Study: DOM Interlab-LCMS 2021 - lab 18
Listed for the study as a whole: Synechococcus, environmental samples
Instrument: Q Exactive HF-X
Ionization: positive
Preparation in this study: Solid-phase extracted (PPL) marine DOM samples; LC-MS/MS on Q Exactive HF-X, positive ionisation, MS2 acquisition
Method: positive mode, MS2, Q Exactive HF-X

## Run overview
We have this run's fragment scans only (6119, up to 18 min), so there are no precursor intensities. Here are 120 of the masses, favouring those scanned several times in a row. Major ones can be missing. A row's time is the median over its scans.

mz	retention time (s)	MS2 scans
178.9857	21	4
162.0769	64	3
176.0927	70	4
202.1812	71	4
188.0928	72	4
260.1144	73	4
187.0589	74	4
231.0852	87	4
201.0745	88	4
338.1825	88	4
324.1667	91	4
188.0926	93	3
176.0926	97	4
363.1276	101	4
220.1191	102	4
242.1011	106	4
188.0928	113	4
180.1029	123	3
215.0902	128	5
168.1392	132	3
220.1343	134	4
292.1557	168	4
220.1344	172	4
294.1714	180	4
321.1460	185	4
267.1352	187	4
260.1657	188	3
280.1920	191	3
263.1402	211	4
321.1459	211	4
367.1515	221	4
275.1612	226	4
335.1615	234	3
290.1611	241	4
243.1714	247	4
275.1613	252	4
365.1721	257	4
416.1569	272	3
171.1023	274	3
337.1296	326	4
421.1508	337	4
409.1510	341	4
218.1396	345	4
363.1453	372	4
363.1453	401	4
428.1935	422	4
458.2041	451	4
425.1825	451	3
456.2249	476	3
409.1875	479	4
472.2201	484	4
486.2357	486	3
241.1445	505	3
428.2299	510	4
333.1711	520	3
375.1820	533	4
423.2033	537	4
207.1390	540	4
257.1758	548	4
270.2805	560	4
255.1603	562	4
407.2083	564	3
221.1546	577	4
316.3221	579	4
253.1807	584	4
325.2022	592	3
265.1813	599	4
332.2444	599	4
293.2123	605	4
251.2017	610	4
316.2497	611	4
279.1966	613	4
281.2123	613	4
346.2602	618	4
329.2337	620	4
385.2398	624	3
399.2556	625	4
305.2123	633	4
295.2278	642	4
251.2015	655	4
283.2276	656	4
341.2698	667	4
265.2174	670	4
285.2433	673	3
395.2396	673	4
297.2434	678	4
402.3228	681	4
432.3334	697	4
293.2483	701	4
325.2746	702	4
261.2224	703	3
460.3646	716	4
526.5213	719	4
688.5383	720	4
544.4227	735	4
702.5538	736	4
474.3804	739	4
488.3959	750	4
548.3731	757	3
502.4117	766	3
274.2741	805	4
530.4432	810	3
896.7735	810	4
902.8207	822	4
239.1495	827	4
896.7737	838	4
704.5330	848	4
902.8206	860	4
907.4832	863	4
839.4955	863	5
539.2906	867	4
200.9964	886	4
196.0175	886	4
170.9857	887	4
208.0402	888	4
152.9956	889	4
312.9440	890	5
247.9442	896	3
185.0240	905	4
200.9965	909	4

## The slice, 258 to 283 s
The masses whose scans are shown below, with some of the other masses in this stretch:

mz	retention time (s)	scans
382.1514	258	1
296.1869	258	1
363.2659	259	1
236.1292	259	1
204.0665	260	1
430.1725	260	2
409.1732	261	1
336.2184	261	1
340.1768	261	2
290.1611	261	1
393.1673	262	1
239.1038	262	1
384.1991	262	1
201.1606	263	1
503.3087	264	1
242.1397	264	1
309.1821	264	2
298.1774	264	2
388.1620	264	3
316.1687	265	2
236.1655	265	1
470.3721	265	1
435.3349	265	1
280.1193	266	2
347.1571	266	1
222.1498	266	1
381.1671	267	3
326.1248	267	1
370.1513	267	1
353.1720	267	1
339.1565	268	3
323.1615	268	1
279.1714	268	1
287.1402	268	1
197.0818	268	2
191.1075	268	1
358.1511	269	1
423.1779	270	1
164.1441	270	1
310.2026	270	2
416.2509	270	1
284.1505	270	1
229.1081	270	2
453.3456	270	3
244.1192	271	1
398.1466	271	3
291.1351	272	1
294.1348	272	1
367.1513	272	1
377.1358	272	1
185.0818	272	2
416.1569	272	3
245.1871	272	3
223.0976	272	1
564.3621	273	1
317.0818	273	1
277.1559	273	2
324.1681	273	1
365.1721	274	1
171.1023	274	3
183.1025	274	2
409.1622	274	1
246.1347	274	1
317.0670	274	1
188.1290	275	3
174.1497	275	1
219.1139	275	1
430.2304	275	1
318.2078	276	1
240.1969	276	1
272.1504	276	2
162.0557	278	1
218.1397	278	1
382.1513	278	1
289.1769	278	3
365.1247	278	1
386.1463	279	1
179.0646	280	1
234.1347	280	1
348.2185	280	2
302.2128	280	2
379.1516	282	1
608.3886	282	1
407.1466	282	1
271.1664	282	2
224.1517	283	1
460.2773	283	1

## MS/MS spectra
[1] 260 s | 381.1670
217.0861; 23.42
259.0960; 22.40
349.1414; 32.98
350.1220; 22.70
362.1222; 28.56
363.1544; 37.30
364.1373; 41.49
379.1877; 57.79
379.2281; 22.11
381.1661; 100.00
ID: Best ion formula, uncertain: C18H25N2O7+. Another ion of the same compound would help confirm this.
Peaks:
  217.0861: C13H13O3+
  259.0960: C15H15O4+
  349.1414: C17H21N2O6+ (loss of CH4O)
  363.1544: C18H23N2O6+ (loss of H2O)
  381.1661: C18H25N2O7+ precursor

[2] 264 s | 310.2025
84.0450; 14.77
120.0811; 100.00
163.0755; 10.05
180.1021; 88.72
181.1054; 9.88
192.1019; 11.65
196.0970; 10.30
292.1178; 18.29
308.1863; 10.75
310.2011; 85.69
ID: Ion formula C17H28NO4+; adduct and structure open.
Peaks:
  84.0450: C4H6NO+
  120.0811: C8H10N+
  163.0755: C10H11O2+
  180.1021: C10H14NO2+
  192.1019: C11H14NO2+
  196.0970: C10H14NO3+
  310.2011: C17H28NO4+ precursor

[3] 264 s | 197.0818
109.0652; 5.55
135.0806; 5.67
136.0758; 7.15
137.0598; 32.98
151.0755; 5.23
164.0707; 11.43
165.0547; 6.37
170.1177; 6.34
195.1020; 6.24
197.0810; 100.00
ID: Ion formula C10H13O4+; adduct and structure open.
Peaks:
  109.0652: C7H9O+ (loss of C3H4O3)
  135.0806: C9H11O+ (loss of CH2O3)
  137.0598: C8H9O2+ (loss of C2H4O2)
  151.0755: C9H11O2+ (loss of CH2O2)
  165.0547: C9H9O3+ (loss of CH4O)
  197.0810: C10H13O4+ precursor

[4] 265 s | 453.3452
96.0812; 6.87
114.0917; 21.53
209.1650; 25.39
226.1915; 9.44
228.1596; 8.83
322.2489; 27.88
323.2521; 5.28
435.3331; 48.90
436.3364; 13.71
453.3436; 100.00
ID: Ion formula C24H45N4O4+; adduct and structure open. Likely class: Lactams.
Peaks:
  96.0812: C6H10N+
  114.0917: C6H12NO+
  209.1650: C12H21N2O+
  226.1915: C12H24N3O+
  228.1596: C12H22NO3+
  322.2489: C18H32N3O2+
  435.3331: C24H43N4O3+ (loss of H2O)
  453.3436: C24H45N4O4+ precursor

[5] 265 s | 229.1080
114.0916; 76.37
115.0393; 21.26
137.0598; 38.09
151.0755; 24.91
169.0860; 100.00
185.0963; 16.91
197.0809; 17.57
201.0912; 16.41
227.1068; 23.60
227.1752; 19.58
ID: C11H17O5+; most likely C11H16O5 as [M+H]+. No structure assigned.

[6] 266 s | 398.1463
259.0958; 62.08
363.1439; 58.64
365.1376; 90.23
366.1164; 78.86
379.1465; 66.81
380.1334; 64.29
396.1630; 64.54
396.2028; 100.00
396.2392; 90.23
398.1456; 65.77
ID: Best ion formula, uncertain: C18H24NO9+.
Peaks:
  259.0958: C15H15O4+
  380.1334: C18H22NO8+ (loss of H2O)
  398.1456: C18H24NO9+ precursor

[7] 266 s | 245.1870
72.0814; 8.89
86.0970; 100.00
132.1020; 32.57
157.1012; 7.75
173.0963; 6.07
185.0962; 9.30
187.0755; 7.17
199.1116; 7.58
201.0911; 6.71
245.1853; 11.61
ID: C12H25N2O3+; most likely C12H24N2O3 as [M+H]+. No structure assigned. Likely class: Carboxylic acids and derivatives.
Peaks:
  72.0814: C4H10N+
  86.0970: C5H12N+
  132.1020: C6H14NO2+
  245.1853: C12H25N2O3+ precursor

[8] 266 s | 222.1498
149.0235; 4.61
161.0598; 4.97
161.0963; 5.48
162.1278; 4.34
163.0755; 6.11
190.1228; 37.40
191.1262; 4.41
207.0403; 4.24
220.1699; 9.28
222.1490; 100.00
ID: Ion formula C13H20NO2+; adduct and structure open.
Peaks:
  161.0963: C11H13O+ (loss of C2H7NO)
  162.1278: C11H16N+ (loss of C2H4O2)
  163.0755: C10H11O2+ (loss of C3H9N)
  190.1228: C12H16NO+ (loss of CH4O)
  222.1490: C13H20NO2+ precursor

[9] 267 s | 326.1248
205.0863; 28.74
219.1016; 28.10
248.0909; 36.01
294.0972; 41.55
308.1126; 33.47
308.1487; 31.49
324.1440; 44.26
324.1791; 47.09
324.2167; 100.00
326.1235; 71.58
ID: Best ion formula, uncertain: C15H20NO7+.
Peaks:
  205.0863: C12H13O3+
  219.1016: C13H15O3+
  248.0909: C13H14NO4+ (loss of C2H6O3)
  294.0972: C14H16NO6+ (loss of CH4O)
  308.1126: C15H18NO6+ (loss of H2O)
  326.1235: C15H20NO7+ precursor

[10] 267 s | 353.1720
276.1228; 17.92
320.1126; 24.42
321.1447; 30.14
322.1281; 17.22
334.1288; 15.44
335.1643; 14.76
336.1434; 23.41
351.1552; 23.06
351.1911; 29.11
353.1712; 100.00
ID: Best ion formula, uncertain: C17H25N2O6+.
Peaks:
  276.1228: C15H18NO4+ (loss of C2H7NO2)
  321.1447: C16H21N2O5+ (loss of CH4O)
  322.1281: C16H20NO6+ (loss of CH5N)
  336.1434: C17H22NO6+ (loss of NH3)
  353.1712: C17H25N2O6+ precursor

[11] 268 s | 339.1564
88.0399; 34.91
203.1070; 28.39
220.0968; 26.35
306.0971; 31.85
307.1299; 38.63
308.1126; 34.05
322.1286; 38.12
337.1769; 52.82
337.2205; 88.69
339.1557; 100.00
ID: C16H23N2O6+; most likely C16H19NO6 as [M+NH4]+. No structure assigned.
Peaks:
  88.0399: C3H6NO2+
  203.1070: C13H15O2+
  220.0968: C12H14NO3+
  307.1299: C15H19N2O5+ (loss of CH4O)
  308.1126: C15H18NO6+ (loss of CH5N)
  322.1286: C16H20NO6+ (loss of NH3)
  339.1557: C16H23N2O6+ precursor

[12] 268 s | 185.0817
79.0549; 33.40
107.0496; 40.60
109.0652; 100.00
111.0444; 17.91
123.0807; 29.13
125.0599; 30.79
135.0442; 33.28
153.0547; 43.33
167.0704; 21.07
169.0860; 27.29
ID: Ion formula C9H13O4+; adduct and structure open.
Peaks:
  79.0549: C6H7+
  107.0496: C7H7O+ (loss of C2H6O3)
  109.0652: C7H9O+ (loss of C2H4O3)
  111.0444: C6H7O2+ (loss of C3H6O2)
  123.0807: C8H11O+ (loss of CH2O3)
  125.0599: C7H9O2+ (loss of C2H4O2)
  135.0442: C8H7O2+
  153.0547: C8H9O3+ (loss of CH4O)
  167.0704: C9H11O3+ (loss of H2O)

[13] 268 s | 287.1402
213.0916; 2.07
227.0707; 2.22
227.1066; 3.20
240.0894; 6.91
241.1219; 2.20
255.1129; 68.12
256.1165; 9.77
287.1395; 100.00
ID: C16H19N2O3+; most likely C16H18N2O3 as [M+H]+. No structure assigned.
Peaks:
  227.1066: C15H15O2+ (loss of CH4N2O)
  240.0894: C14H12N2O2+•
  255.1129: C15H15N2O2+ (loss of CH4O)
  287.1395: C16H19N2O3+ precursor

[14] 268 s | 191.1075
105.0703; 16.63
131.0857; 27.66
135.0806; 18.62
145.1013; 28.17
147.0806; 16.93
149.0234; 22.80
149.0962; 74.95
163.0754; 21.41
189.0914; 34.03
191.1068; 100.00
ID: Ion formula C12H15O2+; adduct and structure open.
Peaks:
  105.0703: C8H9+ (loss of C4H6O2)
  131.0857: C10H11+ (loss of C2H4O2)
  135.0806: C9H11O+ (loss of C3H4O)
  145.1013: C11H13+ (loss of CH2O2)
  147.0806: C10H11O+ (loss of C2H4O)
  149.0962: C10H13O+ (loss of C2H2O)
  163.0754: C10H11O2+ (loss of C2H4)
  191.1068: C12H15O2+ precursor

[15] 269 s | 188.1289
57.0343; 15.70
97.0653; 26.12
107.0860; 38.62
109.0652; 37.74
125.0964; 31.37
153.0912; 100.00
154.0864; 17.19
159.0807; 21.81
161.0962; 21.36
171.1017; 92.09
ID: C9H18NO3+; most likely C9H14O3 as [M+NH4]+. No structure assigned.
Peaks:
  57.0343: C3H5O+
  97.0653: C6H9O+ (loss of C3H9NO2)
  107.0860: C8H11+
  109.0652: C7H9O+
  125.0964: C8H13O+ (loss of CH5NO2)
  153.0912: C9H13O2+ (loss of H2O + NH3)
  154.0864: C8H12NO2+
  171.1017: C9H15O3+ (loss of NH3)

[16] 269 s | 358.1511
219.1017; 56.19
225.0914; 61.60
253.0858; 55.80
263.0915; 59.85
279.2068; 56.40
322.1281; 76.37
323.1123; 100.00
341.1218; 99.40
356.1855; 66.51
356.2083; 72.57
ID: Best ion formula, uncertain: C16H24NO8+.
Peaks:
  219.1017: C13H15O3+
  225.0914: C15H13O2+
  263.0915: C14H15O5+
  322.1281: C16H20NO6+ (loss of 2 H2O)
  323.1123: C16H19O7+ (loss of H2O + NH3)

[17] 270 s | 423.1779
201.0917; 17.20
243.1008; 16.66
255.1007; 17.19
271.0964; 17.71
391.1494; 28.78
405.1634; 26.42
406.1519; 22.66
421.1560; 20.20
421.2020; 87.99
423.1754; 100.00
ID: Mass differences fit NH3 to 406.1519, CH4O to 391.1494.

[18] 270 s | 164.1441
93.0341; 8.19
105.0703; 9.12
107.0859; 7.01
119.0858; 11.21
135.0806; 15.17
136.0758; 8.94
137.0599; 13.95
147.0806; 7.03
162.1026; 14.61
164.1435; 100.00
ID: C11H18N+; most likely C11H17N as [M+H]+. No structure assigned.

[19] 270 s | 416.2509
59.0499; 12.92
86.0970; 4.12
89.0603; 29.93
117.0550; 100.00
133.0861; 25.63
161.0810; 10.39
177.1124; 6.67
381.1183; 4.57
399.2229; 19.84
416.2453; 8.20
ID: Tentatively COC(=O)COCCOCCOCCOCCOCCOCCOCCO or a related isomer (C17H34O10, [M+NH4]+). Likely class: Carboxylic acids and derivatives.
Chance of each structure for C17H34O10 [M+NH4]+:
  0.38 COC(=O)COCCOCCOCCOCCOCCOCCOCCO
  0.62 none of these
Peaks:
  59.0499: C3H7O+
  89.0603: C4H9O2+
  117.0550: C5H9O3+
  133.0861: C6H13O3+
  161.0810: C7H13O4+
  177.1124: C8H17O4+
  399.2229: C17H35O10+ (loss of NH3)
  416.2453: C17H38NO10+ precursor

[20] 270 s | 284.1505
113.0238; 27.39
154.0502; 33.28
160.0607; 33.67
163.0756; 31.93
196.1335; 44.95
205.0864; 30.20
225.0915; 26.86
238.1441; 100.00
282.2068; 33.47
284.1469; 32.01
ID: Ion formula C14H22NO5+; adduct and structure open.
Peaks:
  113.0238: C5H5O3+
  154.0502: C7H8NO3+
  160.0607: C6H10NO4+
  163.0756: C10H11O2+
  196.1335: C11H18NO2+ (loss of C3H4O3)
  205.0864: C12H13O3+
  238.1441: C13H20NO3+ (loss of CH2O2)
  284.1469: C14H22NO5+ precursor

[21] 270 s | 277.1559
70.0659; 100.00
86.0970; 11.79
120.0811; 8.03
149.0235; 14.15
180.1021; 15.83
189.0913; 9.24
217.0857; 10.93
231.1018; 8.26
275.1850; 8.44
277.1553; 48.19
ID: Ion formula C15H21N2O3+; adduct and structure open.
Peaks:
  70.0659: C4H8N+
  86.0970: C5H12N+
  120.0811: C8H10N+
  149.0235: C8H5O3+
  180.1021: C10H14NO2+ (loss of C5H7NO)
  189.0913: C12H13O2+ (loss of C3H8N2O)
  217.0857: C13H13O3+ (loss of C2H8N2)
  231.1018: C14H15O3+ (loss of CH6N2)
  277.1553: C15H21N2O3+ precursor

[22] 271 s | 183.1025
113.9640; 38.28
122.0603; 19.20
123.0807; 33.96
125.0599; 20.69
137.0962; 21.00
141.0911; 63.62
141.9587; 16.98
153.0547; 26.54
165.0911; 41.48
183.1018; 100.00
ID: C10H15O3+; most likely C10H14O3 as [M+H]+. No structure assigned.
Peaks:
  123.0807: C8H11O+ (loss of C2H4O2)
  125.0599: C7H9O2+ (loss of C3H6O)
  137.0962: C9H13O+ (loss of CH2O2)
  141.0911: C8H13O2+ (loss of C2H2O)
  153.0547: C8H9O3+ (loss of C2H6)
  165.0911: C10H13O2+ (loss of H2O)
  183.1018: C10H15O3+ precursor

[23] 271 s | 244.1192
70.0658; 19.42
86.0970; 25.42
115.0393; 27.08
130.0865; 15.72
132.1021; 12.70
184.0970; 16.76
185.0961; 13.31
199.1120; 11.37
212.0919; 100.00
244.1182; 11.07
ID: Best ion formula, uncertain: C11H18NO5+.
Peaks:
  70.0658: C4H8N+
  86.0970: C5H12N+
  115.0393: C5H7O3+
  130.0865: C6H12NO2+
  132.1021: C6H14NO2+
  184.0970: C9H14NO3+ (loss of C2H4O2)
  212.0919: C10H14NO4+ (loss of CH4O)
  244.1182: C11H18NO5+ precursor

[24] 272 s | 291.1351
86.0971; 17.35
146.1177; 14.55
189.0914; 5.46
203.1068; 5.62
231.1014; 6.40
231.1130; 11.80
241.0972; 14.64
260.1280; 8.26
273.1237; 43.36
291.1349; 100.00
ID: Ion formula C15H19N2O4+; adduct and structure open.
Peaks:
  86.0971: C5H12N+
  189.0914: C12H13O2+
  203.1068: C13H15O2+ (loss of C2H4N2O2)
  231.1014: C14H15O3+ (loss of CH4N2O)
  231.1130: C13H15N2O2+ (loss of C2H4O2)
  241.0972: C14H13N2O2+
  273.1237: C15H17N2O3+ (loss of H2O)
  291.1349: C15H19N2O4+ precursor

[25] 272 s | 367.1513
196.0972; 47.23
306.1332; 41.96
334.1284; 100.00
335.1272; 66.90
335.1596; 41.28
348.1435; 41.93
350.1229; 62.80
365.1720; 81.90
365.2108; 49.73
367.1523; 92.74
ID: Mass differences fit NH3 to 350.1229.

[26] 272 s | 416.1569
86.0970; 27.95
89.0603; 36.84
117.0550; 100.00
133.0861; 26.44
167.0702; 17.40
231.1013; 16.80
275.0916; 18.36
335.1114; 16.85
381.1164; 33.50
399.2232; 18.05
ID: Best ion formula, uncertain: C18H26NO10+. This scan alone may not settle the call.
Peaks:
  89.0603: C4H9O2+
  117.0550: C5H9O3+
  133.0861: C6H13O3+
  167.0702: C9H11O3+
  231.1013: C14H15O3+
  275.0916: C15H15O5+
  335.1114: C17H19O7+

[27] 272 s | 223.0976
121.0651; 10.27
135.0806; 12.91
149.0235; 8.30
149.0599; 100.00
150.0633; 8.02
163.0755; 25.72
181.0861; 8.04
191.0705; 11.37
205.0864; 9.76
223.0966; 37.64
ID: Ion formula C12H15O4+; adduct and structure open.
Peaks:
  121.0651: C8H9O+
  135.0806: C9H11O+ (loss of C3H4O3)
  149.0235: C8H5O3+ (loss of C4H10O)
  149.0599: C9H9O2+ (loss of C3H6O2)
  163.0755: C10H11O2+ (loss of C2H4O2)
  181.0861: C10H13O3+ (loss of C2H2O)
  191.0705: C11H11O3+ (loss of CH4O)
  205.0864: C12H13O3+ (loss of H2O)
  223.0966: C12H15O4+ precursor

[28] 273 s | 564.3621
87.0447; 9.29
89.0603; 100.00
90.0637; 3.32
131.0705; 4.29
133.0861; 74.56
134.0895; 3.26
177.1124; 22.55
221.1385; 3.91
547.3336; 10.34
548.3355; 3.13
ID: [M+NH4]+ of dodecaethylene glycol (C24H50O13); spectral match. OCCOCCOCCOCCOCCOCCOCCOCCOCCOCCOCCOCCO.
Peaks:
  87.0447: C4H7O2+
  89.0603: C4H9O2+ (*CCOCCO)
  131.0705: C6H11O3+
  133.0861: C6H13O3+ (*CCOCCOCCO)
  177.1124: C8H17O4+ (*CCOCCOCCOCCO)
  221.1385: C10H21O5+ (*CCOCCOCCOCCOCCO)
  547.3336: C24H51O13+ (loss of NH3)

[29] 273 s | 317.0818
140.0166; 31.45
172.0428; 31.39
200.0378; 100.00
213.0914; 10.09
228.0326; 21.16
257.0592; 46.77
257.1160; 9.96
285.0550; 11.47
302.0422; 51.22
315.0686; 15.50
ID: Mass differences fit CH4O to 285.0550, C2H4O2 to 257.0592.

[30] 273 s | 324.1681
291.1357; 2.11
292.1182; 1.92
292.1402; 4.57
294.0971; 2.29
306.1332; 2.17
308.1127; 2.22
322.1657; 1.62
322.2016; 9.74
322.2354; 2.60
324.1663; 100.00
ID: Mass differences fit CH4O to 292.1402.

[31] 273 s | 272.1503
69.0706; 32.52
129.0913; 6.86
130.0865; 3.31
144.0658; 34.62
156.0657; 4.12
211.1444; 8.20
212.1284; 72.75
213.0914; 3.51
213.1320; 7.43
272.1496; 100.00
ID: C13H22NO5+; most likely C13H21NO5 as [M+H]+. No structure assigned.
Peaks:
  69.0706: C5H9+
  129.0913: C7H13O2+
  130.0865: C6H12NO2+
  144.0658: C6H10NO3+
  156.0657: C7H10NO3+
  212.1284: C11H18NO3+ (loss of C2H4O2)
  272.1496: C13H22NO5+ precursor

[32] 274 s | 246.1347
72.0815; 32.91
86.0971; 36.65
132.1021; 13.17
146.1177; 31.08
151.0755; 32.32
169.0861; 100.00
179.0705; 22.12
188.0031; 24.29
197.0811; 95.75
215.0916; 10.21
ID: Comes out with scan 5, and together they fit one molecule, C11H16O5, as [M+H]+ there and [M+NH4]+ here. The ion is then C11H20NO5+.
Peaks:
  151.0755: C9H11O2+
  169.0861: C9H13O3+ (loss of C2H7NO2)
  179.0705: C10H11O3+
  197.0811: C10H13O4+
  215.0916: C10H15O5+ (loss of CH5N)

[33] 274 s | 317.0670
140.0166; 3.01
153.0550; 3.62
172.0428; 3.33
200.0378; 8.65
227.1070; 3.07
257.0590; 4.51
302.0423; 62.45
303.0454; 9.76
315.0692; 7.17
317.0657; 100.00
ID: Best ion formula, uncertain: C16H13O7+. Likely class: Flavonoids.
Peaks:
  153.0550: C8H9O3+
  302.0423: C15H10O7+•
  317.0657: C16H13O7+ precursor

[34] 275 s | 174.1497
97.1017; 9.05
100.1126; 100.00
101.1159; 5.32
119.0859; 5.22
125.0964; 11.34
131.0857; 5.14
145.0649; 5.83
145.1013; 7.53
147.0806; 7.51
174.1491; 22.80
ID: Ranked ion formulas (unconfirmed): C9H20NO2+, score 0.64. The first would be C9H19NO2 as [M+H]+. Under C9H20NO2+: peaks explained: 125.0964 C8H13O+, 100.1126 C6H14N+, 97.1017 C7H13+.

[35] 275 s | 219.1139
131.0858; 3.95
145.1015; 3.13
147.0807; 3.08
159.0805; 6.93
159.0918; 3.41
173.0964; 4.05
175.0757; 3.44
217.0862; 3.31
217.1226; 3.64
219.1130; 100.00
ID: C12H15N2O2+; most likely C12H14N2O2 as [M+H]+. No structure assigned.
Peaks:
  131.0858: C10H11+ (loss of C2H4N2O2)
  145.1015: C11H13+ (loss of CH2N2O2)
  147.0807: C10H11O+ (loss of C2H4N2O)
  159.0805: C11H11O+ (loss of CH4N2O)
  159.0918: C10H11N2+ (loss of C2H4O2)
  175.0757: C11H11O2+ (loss of CH4N2)
  219.1130: C12H15N2O2+ precursor

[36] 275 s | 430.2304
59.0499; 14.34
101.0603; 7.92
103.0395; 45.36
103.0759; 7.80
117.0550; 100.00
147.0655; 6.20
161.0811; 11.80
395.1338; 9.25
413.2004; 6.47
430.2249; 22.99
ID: [M+NH4]+ of C17H32O11; best candidate, uncertain: COC(=O)COCCOCCOCCOCCOCCOCCOCC(=O)O.
Chance of each structure for C17H32O11 [M+NH4]+:
  0.51 COC(=O)COCCOCCOCCOCCOCCOCCOCC(=O)O
  0.49 none of these
Peaks:
  59.0499: C3H7O+
  101.0603: C5H9O2+
  103.0395: C4H7O3+
  103.0759: C5H11O2+
  117.0550: C5H9O3+
  147.0655: C6H11O4+
  161.0811: C7H13O4+
  413.2004: C17H33O11+ (loss of NH3)
  430.2249: C17H36NO11+ precursor

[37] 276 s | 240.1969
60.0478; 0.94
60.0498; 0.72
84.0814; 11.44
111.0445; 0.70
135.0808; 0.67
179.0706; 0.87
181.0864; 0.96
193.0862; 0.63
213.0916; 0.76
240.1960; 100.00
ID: Best ion formula, uncertain: C14H26NO2+.
Peaks:
  84.0814: C5H10N+
  111.0445: C6H7O2+
  240.1960: C14H26NO2+ precursor

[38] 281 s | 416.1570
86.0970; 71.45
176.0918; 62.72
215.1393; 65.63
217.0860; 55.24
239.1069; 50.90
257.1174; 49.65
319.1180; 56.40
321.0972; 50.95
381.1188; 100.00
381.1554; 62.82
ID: Best ion formula, uncertain: C18H26NO10+. This scan alone may not settle the call.
Peaks:
  176.0918: C7H14NO4+
  217.0860: C13H13O3+
  239.1069: C16H15O2+
  257.1174: C16H17O3+
  319.1180: C17H19O6+
  321.0972: C16H17O7+
  381.1188: C18H21O9+ (loss of H2O + NH3)

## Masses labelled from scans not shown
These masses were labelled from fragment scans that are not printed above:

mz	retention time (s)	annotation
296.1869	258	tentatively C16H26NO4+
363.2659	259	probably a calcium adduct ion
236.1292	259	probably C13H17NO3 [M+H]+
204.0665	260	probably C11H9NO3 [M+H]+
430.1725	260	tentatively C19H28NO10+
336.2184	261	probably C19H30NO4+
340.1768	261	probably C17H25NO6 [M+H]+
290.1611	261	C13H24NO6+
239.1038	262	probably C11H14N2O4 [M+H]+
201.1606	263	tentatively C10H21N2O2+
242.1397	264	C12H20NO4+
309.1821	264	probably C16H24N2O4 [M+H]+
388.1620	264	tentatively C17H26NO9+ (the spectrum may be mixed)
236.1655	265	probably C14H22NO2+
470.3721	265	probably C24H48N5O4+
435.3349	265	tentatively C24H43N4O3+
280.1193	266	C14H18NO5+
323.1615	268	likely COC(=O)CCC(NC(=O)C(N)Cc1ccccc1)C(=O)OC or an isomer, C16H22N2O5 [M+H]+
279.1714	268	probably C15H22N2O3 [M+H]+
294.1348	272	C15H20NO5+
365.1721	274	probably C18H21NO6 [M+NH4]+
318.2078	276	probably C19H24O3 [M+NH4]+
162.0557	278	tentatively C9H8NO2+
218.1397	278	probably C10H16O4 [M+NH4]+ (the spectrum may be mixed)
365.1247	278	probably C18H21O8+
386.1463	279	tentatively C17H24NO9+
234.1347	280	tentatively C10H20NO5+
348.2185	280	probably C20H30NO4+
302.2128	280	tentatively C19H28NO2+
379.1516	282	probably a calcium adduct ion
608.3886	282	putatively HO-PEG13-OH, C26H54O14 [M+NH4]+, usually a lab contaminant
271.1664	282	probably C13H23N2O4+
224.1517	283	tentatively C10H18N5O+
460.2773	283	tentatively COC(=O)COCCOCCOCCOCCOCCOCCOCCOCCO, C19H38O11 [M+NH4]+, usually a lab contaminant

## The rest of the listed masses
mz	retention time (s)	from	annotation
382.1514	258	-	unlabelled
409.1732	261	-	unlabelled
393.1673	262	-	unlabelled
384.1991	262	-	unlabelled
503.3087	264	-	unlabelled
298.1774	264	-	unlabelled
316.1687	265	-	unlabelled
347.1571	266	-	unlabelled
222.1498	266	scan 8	C13H20NO2+
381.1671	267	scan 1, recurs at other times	tentatively C18H25N2O7+ (perhaps background, or a peak's tail)
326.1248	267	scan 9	tentatively C15H20NO7+
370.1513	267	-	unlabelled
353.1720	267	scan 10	tentatively C17H25N2O6+
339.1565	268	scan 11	probably C16H19NO6 [M+NH4]+
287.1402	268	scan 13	probably C16H18N2O3 [M+H]+
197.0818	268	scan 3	C10H13O4+
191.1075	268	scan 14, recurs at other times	C12H15O2+ (perhaps background, or a peak's tail)
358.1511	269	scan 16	tentatively C16H24NO8+
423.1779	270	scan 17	unlabelled
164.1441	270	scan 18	probably C11H17N [M+H]+
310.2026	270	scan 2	C17H28NO4+
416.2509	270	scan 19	tentatively COC(=O)COCCOCCOCCOCCOCCOCCOCCO or an isomer, C17H34O10 [M+NH4]+, usually a lab contaminant
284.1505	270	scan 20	C14H22NO5+
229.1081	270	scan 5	probably C11H16O5 [M+H]+
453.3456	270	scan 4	C24H45N4O4+
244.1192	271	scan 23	tentatively C11H18NO5+
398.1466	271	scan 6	tentatively C18H24NO9+
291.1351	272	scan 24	C15H19N2O4+
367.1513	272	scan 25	unlabelled
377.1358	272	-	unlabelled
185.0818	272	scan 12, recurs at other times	C9H13O4+ (perhaps background, or a peak's tail)
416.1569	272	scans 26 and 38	tentatively C18H26NO10+
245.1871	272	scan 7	probably C12H24N2O3 [M+H]+
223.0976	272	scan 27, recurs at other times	C12H15O4+ (perhaps background, or a peak's tail)
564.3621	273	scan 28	putatively dodecaethylene glycol, C24H50O13 [M+NH4]+, usually a lab contaminant
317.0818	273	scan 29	unlabelled
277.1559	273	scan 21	C15H21N2O3+
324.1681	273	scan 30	unlabelled
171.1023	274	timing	probably [M+H]+ of the molecule that gives 188.1290 (C9H14O3)
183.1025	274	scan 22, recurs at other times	probably C10H14O3 [M+H]+ (perhaps background, or a peak's tail)
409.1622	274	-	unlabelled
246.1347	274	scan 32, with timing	probably [M+NH4]+ of the molecule that gives 229.1081 (C11H16O5)
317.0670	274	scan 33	tentatively C16H13O7+
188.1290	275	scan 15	probably C9H14O3 [M+NH4]+
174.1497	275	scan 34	unlabelled
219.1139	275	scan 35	probably C12H14N2O2 [M+H]+
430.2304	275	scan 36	tentatively COC(=O)COCCOCCOCCOCCOCCOCCOCC(=O)O, C17H32O11 [M+NH4]+, usually a lab contaminant
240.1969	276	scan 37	tentatively C14H26NO2+
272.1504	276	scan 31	probably C13H21NO5 [M+H]+
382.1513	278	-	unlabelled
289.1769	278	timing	probably [M+NH4]+ of the molecule that gives 272.1504 (C13H21NO5)
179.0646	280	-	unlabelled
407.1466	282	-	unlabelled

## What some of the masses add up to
- At 270 s, 2 masses probably come from one molecule, C11H16O5: 229.1081 [M+H]+ and 246.1347 [M+NH4]+.
- At 275 s, 2 masses probably come from one molecule, C9H14O3: 188.1290 [M+NH4]+ and 171.1023 [M+H]+.
- At 276 s, 2 masses probably come from one molecule, C13H21NO5: 272.1504 [M+H]+ and 289.1769 [M+NH4]+.